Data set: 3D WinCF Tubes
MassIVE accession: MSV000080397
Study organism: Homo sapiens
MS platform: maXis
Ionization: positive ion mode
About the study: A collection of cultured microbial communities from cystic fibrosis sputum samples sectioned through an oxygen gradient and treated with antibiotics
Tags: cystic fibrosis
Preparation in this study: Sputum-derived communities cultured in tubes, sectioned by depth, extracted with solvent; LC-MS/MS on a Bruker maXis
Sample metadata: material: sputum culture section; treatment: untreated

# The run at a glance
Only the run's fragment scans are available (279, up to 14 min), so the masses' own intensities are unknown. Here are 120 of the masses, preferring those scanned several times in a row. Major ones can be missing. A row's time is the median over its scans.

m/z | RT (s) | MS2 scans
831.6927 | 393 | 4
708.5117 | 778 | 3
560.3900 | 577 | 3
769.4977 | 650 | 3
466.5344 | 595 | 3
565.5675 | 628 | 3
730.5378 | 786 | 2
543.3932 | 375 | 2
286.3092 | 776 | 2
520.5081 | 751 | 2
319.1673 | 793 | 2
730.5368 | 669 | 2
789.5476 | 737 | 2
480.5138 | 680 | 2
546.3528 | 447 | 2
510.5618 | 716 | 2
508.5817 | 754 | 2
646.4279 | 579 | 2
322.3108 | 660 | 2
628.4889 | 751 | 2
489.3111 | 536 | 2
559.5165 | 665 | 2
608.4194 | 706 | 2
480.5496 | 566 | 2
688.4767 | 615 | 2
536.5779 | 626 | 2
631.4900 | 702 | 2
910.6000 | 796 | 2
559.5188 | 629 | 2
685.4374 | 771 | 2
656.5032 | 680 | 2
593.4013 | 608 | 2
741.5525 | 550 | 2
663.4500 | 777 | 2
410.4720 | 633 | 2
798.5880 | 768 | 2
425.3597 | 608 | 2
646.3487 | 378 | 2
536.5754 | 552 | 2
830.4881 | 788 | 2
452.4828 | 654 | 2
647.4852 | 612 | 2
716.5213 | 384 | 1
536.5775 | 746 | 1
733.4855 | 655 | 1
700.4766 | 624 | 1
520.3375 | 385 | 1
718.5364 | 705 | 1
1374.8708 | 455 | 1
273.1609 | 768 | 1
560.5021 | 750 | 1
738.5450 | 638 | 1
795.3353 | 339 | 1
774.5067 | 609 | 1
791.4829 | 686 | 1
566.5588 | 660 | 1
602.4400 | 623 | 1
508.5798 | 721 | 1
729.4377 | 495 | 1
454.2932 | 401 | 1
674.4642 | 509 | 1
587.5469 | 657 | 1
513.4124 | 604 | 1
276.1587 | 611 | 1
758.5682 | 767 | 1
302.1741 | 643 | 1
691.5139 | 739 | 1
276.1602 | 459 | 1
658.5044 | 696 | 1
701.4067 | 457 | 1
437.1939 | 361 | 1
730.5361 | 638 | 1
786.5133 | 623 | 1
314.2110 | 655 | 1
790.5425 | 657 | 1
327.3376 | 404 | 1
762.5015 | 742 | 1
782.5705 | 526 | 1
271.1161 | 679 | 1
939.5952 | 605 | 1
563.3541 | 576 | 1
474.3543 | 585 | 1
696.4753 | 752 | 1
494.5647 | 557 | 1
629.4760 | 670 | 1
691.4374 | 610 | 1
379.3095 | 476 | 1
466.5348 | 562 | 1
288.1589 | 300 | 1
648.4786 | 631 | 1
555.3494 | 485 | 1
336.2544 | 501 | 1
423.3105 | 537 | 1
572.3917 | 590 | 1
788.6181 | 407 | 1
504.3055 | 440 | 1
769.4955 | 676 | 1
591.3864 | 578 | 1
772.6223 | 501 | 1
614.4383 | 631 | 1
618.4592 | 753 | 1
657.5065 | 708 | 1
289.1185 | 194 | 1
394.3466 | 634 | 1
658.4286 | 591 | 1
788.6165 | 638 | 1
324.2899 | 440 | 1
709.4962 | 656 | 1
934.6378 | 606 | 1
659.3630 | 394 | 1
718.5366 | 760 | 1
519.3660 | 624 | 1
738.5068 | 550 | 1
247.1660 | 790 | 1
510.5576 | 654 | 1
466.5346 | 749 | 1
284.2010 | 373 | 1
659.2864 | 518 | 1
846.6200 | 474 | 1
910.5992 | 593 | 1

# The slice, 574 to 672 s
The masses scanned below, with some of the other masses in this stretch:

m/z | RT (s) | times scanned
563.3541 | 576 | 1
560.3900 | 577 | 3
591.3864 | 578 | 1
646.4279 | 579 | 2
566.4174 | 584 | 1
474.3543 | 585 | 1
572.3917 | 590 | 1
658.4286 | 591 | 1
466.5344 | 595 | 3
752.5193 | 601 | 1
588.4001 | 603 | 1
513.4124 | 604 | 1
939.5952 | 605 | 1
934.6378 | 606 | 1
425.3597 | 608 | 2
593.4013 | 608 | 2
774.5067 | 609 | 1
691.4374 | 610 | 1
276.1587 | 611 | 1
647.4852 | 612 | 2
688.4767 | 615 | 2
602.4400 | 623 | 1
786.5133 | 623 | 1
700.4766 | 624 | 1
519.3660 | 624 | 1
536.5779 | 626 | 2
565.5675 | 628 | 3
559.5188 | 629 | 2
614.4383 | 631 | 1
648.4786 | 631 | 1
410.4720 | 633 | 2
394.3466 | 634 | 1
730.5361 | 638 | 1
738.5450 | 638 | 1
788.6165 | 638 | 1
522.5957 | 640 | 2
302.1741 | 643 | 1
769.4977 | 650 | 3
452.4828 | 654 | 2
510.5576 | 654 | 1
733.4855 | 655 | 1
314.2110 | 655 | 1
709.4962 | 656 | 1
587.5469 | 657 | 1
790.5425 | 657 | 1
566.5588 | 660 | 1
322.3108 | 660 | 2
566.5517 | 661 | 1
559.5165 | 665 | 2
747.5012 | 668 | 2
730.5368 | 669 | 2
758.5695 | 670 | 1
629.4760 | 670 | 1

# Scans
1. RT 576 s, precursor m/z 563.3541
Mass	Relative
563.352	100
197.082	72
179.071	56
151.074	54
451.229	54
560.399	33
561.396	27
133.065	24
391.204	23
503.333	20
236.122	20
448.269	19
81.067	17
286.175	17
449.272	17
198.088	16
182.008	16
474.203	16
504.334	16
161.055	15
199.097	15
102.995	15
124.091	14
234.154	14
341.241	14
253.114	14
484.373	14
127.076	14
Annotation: Best ion formula, uncertain: C30H52NaO8+. This scan alone may not settle the call.

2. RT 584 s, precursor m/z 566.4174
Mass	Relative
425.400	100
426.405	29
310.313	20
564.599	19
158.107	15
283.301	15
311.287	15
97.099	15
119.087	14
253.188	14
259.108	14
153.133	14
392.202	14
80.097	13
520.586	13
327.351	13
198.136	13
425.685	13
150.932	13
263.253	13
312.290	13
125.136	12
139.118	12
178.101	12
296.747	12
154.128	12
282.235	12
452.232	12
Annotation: Lipid: LPE 24:0 (C29H60NO7P, [M+H]+). The spectrum gives chain length, not branching or attachment site.
Peaks: 259.108: C12H20O4P+; 312.290: C19H38NO2+; 425.400: C27H53O3+

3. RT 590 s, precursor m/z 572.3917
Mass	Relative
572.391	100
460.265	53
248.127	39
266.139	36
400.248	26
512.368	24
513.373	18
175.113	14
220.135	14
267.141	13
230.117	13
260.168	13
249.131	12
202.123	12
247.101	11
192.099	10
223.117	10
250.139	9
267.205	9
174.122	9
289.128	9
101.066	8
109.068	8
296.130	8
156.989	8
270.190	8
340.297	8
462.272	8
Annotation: Losses from the precursor: C2H4O2 to 512.368. By mass alone: 174.122 C7H16N3O2+.

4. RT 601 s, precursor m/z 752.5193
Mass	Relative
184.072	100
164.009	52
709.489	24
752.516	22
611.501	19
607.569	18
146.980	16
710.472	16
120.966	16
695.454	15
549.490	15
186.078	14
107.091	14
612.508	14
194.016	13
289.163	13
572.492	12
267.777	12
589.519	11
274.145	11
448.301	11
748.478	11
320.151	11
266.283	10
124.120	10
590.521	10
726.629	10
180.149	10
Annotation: Best ion formula, uncertain: C40H76NNaO8P+.
Peaks: 146.980: C2H5NaO4P+; 266.283: C18H36N+; 607.569: C39H75O4+; 695.454: C37H69NaO8P+ (loss of C3H7N); 710.472: C37H70NNaO8P+ (loss of C3H6); 752.516: precursor

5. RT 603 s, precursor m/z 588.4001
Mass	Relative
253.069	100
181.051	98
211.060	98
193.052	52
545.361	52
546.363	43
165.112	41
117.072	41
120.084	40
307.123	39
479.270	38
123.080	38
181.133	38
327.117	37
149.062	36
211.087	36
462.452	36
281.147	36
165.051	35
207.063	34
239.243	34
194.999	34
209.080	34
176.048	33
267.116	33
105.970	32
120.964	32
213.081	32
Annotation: Best ion formula, uncertain: C29H60NNaO7P+. This ion alone may not settle the call.

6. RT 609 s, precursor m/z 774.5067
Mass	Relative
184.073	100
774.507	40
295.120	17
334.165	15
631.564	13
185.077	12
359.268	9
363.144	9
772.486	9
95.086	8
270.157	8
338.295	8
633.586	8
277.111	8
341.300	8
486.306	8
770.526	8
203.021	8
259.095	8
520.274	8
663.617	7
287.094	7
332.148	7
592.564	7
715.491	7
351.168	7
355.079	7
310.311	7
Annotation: Level 3: PC 36:8 | C44H72NO8P | [M+H]+. Sum composition; the individual chains are not resolved.
Peaks: 95.086: C7H11+; 184.073: C5H15NO4P+; 310.311: C20H40NO+; 334.165: C18H24NO5+; 351.168: C19H28O4P+; 359.268: C20H40O3P+; 774.507: precursor

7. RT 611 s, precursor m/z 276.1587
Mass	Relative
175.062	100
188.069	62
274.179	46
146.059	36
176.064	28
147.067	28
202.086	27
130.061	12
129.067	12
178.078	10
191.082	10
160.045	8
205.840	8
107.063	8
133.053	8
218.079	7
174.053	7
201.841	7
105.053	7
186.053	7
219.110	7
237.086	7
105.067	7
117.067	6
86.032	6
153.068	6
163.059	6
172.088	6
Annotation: C16H22NO3+; most likely C16H21NO3 as [M+H]+. No structure assigned.
Possible structures for C16H21NO3 [M+H]+ (probability): 8% 3-hydroxy-2-(7-hydroxyheptyl)-1H-quinolin-4-one, OCCCCCCCc1nc2ccccc2c(O)c1O (in silico); 3% CCCC(O)CCCc1nc2ccccc2c(O)c1O (in silico); 89% other
Peaks: 146.059: C9H8NO+; 174.053: C10H8NO2+; 188.069: C11H10NO2+ (loss of C5H12O); 202.086: C12H12NO2+ (loss of C4H10O); 218.079: C12H12NO3+ (loss of C4H10)

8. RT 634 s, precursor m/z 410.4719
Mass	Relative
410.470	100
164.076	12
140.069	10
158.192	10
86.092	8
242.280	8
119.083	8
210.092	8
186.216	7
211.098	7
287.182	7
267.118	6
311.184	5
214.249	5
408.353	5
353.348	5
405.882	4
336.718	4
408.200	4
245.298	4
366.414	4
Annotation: Best ion formula, uncertain: C28H60N+. This scan alone may not settle the call.

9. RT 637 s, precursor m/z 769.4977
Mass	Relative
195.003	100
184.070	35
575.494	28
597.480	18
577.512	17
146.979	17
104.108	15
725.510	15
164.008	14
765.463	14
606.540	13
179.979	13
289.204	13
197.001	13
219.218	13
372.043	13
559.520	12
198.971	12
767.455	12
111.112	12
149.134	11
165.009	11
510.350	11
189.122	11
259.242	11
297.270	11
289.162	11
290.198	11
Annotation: Losses from the precursor: CO2 to 725.510. By mass alone: 104.108 C5H14NO+. Possible markers: 104.108 (choline).

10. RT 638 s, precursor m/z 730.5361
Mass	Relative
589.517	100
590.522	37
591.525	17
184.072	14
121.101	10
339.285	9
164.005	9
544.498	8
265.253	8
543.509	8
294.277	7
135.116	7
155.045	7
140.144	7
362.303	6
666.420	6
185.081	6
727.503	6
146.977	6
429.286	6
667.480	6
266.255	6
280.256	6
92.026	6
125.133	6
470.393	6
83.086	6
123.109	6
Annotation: Composition C40H77NO8P+; not identified further. Class: Glycerophospholipids.
Peaks: 83.086: C6H11+; 121.101: C9H13+; 125.133: C9H17+; 135.116: C10H15+; 140.144: C9H18N+; 184.072: C5H15NO4P+; 185.081: C9H13O4+; 265.253: C18H33O+; 294.277: C19H36NO+; 362.303: C23H40NO2+; 543.509: C37H67O2+; 589.517: C38H69O4+

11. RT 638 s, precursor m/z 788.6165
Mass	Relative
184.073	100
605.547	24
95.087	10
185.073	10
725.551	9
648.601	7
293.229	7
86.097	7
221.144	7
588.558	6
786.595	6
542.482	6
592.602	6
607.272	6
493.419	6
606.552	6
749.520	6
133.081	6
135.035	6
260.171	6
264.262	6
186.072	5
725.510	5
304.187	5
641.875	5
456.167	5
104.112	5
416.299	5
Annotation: PC 36:1, C44H86NO8P, [M+H]+; phosphatidylcholine by its class-specific fragments.
Peaks: 86.097: C5H12N+; 184.073: C5H15NO4P+; 293.229: C15H33O5+; 592.602: C39H78NO2+; 605.547: C39H73O4+; 648.601: C38H83NO4P+; 725.551: C42H78O7P+

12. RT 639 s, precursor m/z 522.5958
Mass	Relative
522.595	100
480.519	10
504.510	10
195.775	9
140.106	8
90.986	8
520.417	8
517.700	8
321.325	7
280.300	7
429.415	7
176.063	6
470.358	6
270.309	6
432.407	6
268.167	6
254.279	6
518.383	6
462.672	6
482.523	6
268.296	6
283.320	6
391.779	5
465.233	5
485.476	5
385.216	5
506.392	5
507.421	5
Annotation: Best ion formula, uncertain: C36H76N+.

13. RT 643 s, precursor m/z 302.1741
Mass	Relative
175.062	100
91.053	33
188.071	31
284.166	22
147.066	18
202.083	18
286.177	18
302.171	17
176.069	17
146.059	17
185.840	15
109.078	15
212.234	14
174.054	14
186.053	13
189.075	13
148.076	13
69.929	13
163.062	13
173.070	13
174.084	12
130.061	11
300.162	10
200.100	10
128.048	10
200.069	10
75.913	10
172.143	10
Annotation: C18H24NO3+; most likely C18H23NO3 as [M+H]+. No structure assigned.
Peaks: 91.053: C7H7+; 128.048: C9H6N+; 146.059: C9H8NO+; 148.076: C9H10NO+; 174.054: C10H8NO2+; 176.069: C10H10NO2+; 188.071: C11H10NO2+; 200.069: C12H10NO2+; 284.166: C18H22NO2+ (loss of H2O); 302.171: precursor

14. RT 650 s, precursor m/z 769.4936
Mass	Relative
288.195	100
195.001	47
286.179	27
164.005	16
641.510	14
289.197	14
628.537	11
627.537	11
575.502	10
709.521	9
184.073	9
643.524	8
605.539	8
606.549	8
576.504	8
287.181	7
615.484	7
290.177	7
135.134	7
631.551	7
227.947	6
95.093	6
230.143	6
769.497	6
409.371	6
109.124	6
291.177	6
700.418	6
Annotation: Best ion formula, uncertain: C40H75NaO10P+. This scan alone may not settle the call.
Peaks: 195.001: C3H9NaO6P+; 291.177: C14H27O6+; 631.551: C37H75O7+; 643.524: C39H72NaO5+; 769.497: precursor

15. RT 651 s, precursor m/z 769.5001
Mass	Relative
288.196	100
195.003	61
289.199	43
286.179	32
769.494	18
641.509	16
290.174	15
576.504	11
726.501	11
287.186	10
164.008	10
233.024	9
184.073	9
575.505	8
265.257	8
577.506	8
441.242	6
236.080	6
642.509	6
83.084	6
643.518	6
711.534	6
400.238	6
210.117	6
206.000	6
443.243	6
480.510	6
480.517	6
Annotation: Best ion formula, uncertain: C40H75NaO10P+.
Peaks: 83.084: C6H11+; 195.003: C3H9NaO6P+; 575.505: C37H67O4+; 769.494: precursor

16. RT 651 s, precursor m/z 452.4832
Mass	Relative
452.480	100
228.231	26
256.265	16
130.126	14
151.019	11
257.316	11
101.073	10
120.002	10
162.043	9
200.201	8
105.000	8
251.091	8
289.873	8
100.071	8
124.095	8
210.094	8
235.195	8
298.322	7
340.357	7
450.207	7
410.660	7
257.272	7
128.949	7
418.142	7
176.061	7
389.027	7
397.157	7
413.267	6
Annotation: Best ion formula, uncertain: C30H62NO+.

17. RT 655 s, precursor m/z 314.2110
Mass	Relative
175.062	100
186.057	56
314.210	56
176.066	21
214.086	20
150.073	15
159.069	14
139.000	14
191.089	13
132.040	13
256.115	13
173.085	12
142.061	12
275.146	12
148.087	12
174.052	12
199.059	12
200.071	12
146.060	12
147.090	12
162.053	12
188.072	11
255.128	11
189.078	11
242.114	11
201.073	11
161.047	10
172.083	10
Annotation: C20H28NO2+; most likely C20H27NO2 as [M+H]+. No structure assigned.

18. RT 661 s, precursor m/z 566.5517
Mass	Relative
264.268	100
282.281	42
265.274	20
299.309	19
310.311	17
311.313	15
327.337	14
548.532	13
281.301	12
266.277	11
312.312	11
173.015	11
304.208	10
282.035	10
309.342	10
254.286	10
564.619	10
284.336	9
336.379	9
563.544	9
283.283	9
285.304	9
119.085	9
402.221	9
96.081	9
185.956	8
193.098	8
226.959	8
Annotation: The fragments point to ceramide: Cer 18:1;O2/18:0, C36H71NO3, [M+H]+. Double-bond positions are not determined.
Peaks: 96.081: C6H10N+; 119.085: C9H11+; 264.268: C18H34N+; 282.281: C18H36NO+; 310.311: C20H40NO+

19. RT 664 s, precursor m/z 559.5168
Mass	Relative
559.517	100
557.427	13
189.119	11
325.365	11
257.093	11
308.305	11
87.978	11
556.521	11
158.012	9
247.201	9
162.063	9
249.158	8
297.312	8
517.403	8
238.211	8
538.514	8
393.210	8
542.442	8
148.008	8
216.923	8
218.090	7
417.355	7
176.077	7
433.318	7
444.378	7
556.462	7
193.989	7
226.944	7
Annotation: Best ion formula, uncertain: C34H68N2NaO2+. This ion alone may not settle the call.

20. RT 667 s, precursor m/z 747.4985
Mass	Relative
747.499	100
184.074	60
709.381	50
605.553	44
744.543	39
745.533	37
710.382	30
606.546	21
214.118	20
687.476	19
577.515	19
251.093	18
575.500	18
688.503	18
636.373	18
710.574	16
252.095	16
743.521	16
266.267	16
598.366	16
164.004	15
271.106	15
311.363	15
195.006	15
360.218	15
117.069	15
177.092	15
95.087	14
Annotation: Losses from the precursor: C2H4O2 to 687.476. By mass alone: 117.069 C9H9+.

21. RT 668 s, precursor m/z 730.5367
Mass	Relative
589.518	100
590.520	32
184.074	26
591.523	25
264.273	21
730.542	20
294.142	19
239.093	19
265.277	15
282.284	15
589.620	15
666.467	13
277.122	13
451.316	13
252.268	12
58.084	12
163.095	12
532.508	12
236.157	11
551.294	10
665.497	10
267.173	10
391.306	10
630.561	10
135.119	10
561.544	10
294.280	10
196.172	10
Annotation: Best ion formula, uncertain: C40H77NO8P+. Class: Glycerophospholipids.
Peaks: 163.095: C7H15O4+; 252.268: C17H34N+; 277.122: C19H17O2+; 294.280: C19H36NO+; 451.316: C23H48O6P+; 532.508: C35H66NO2+; 589.518: C38H69O4+; 730.542: precursor

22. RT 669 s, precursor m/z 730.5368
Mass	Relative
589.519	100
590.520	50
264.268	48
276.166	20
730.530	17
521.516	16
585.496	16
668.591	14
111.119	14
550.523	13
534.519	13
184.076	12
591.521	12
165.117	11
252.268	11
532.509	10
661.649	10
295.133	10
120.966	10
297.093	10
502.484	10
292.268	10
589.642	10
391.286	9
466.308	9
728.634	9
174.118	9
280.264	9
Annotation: Best ion formula, uncertain: C40H77NO8P+. Class: Glycerophospholipids.
Peaks: 184.076: C12H10NO+; 252.268: C17H34N+; 264.268: C18H34N+; 280.264: C18H34NO+; 295.133: C19H19O3+; 502.484: C30H64NO4+; 532.509: C35H66NO2+; 585.496: C35H70O4P+; 589.519: C38H69O4+; 730.530: precursor

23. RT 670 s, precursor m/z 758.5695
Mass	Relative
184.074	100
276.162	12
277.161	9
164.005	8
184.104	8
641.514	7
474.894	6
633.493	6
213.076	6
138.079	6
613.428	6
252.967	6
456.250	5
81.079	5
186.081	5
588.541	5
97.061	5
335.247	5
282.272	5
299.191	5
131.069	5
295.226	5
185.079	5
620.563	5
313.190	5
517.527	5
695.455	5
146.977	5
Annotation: [M+H]+ of PC 34:2, C42H80NO8P.
Peaks: 131.069: C6H11O3+; 213.076: C10H13O5+; 295.226: C18H31O3+; 313.190: C17H30O3P+; 588.541: C35H75NO3P+

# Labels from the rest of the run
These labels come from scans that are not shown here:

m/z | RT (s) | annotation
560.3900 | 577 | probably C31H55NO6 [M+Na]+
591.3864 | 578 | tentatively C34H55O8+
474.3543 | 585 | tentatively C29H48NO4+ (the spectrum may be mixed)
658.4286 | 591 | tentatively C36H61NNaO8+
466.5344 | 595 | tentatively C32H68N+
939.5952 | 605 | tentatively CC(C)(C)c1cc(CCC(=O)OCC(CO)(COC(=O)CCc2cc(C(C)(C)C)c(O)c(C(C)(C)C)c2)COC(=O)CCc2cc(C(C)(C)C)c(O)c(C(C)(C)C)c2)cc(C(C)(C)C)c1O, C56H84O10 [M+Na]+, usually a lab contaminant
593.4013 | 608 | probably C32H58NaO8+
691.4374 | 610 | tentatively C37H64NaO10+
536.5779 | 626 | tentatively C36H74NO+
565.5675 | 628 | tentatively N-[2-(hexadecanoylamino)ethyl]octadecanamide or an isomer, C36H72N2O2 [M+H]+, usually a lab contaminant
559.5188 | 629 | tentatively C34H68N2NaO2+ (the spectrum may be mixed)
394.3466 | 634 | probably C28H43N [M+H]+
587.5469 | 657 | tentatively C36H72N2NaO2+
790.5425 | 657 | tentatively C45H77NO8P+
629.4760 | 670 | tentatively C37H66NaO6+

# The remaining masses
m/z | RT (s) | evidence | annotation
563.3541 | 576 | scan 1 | tentatively C30H52NaO8+
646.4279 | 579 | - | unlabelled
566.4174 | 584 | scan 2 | LPE 24:0, C29H60NO7P [M+H]+
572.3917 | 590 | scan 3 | unlabelled
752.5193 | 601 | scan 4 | tentatively C40H76NNaO8P+
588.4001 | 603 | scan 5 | tentatively C29H60NNaO7P+
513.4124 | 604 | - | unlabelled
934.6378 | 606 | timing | probably [M+NH4]+ of the molecule that gives 939.5952 (C56H84O10), usually a lab contaminant
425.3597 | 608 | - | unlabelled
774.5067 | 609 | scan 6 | PC 36:8, C44H72NO8P [M+H]+
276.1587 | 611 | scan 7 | probably C16H21NO3 [M+H]+
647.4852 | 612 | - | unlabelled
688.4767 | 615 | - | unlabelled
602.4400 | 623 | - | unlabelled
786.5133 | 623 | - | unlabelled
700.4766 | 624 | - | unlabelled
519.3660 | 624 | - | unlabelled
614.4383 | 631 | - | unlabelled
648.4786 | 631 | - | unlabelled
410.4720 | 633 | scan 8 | tentatively C28H60N+
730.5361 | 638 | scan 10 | C40H77NO8P+
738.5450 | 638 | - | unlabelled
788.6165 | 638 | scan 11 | PC 36:1, C44H86NO8P [M+H]+
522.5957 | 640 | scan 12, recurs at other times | tentatively C36H76N+ (perhaps background, or a peak's tail)
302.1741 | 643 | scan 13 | probably C18H23NO3 [M+H]+
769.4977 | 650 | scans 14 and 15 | tentatively C40H75NaO10P+
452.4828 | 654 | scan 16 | tentatively C30H62NO+
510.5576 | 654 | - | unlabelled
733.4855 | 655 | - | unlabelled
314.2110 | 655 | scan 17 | probably C20H27NO2 [M+H]+
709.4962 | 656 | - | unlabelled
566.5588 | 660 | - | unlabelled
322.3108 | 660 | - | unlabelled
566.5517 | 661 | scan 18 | Cer 18:1;O2/18:0, C36H71NO3 [M+H]+
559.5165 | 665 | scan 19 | tentatively C34H68N2NaO2+
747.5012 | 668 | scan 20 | unlabelled
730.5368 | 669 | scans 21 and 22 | tentatively C40H77NO8P+
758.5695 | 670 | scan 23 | PC 34:2, C42H80NO8P [M+H]+

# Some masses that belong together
- At 605 s, 2 masses probably come from one molecule, tentatively CC(C)(C)c1cc(CCC(=O)OCC(CO)(COC(=O)CCc2cc(C(C)(C)C)c(O)c(C(C)(C)C)c2)COC(=O)CCc2cc(C(C)(C)C)c(O)c(C(C)(C)C)c2)cc(C(C)(C)C)c1O (C56H84O10), usually a lab contaminant: 939.5952 [M+Na]+ and 934.6378 [M+NH4]+.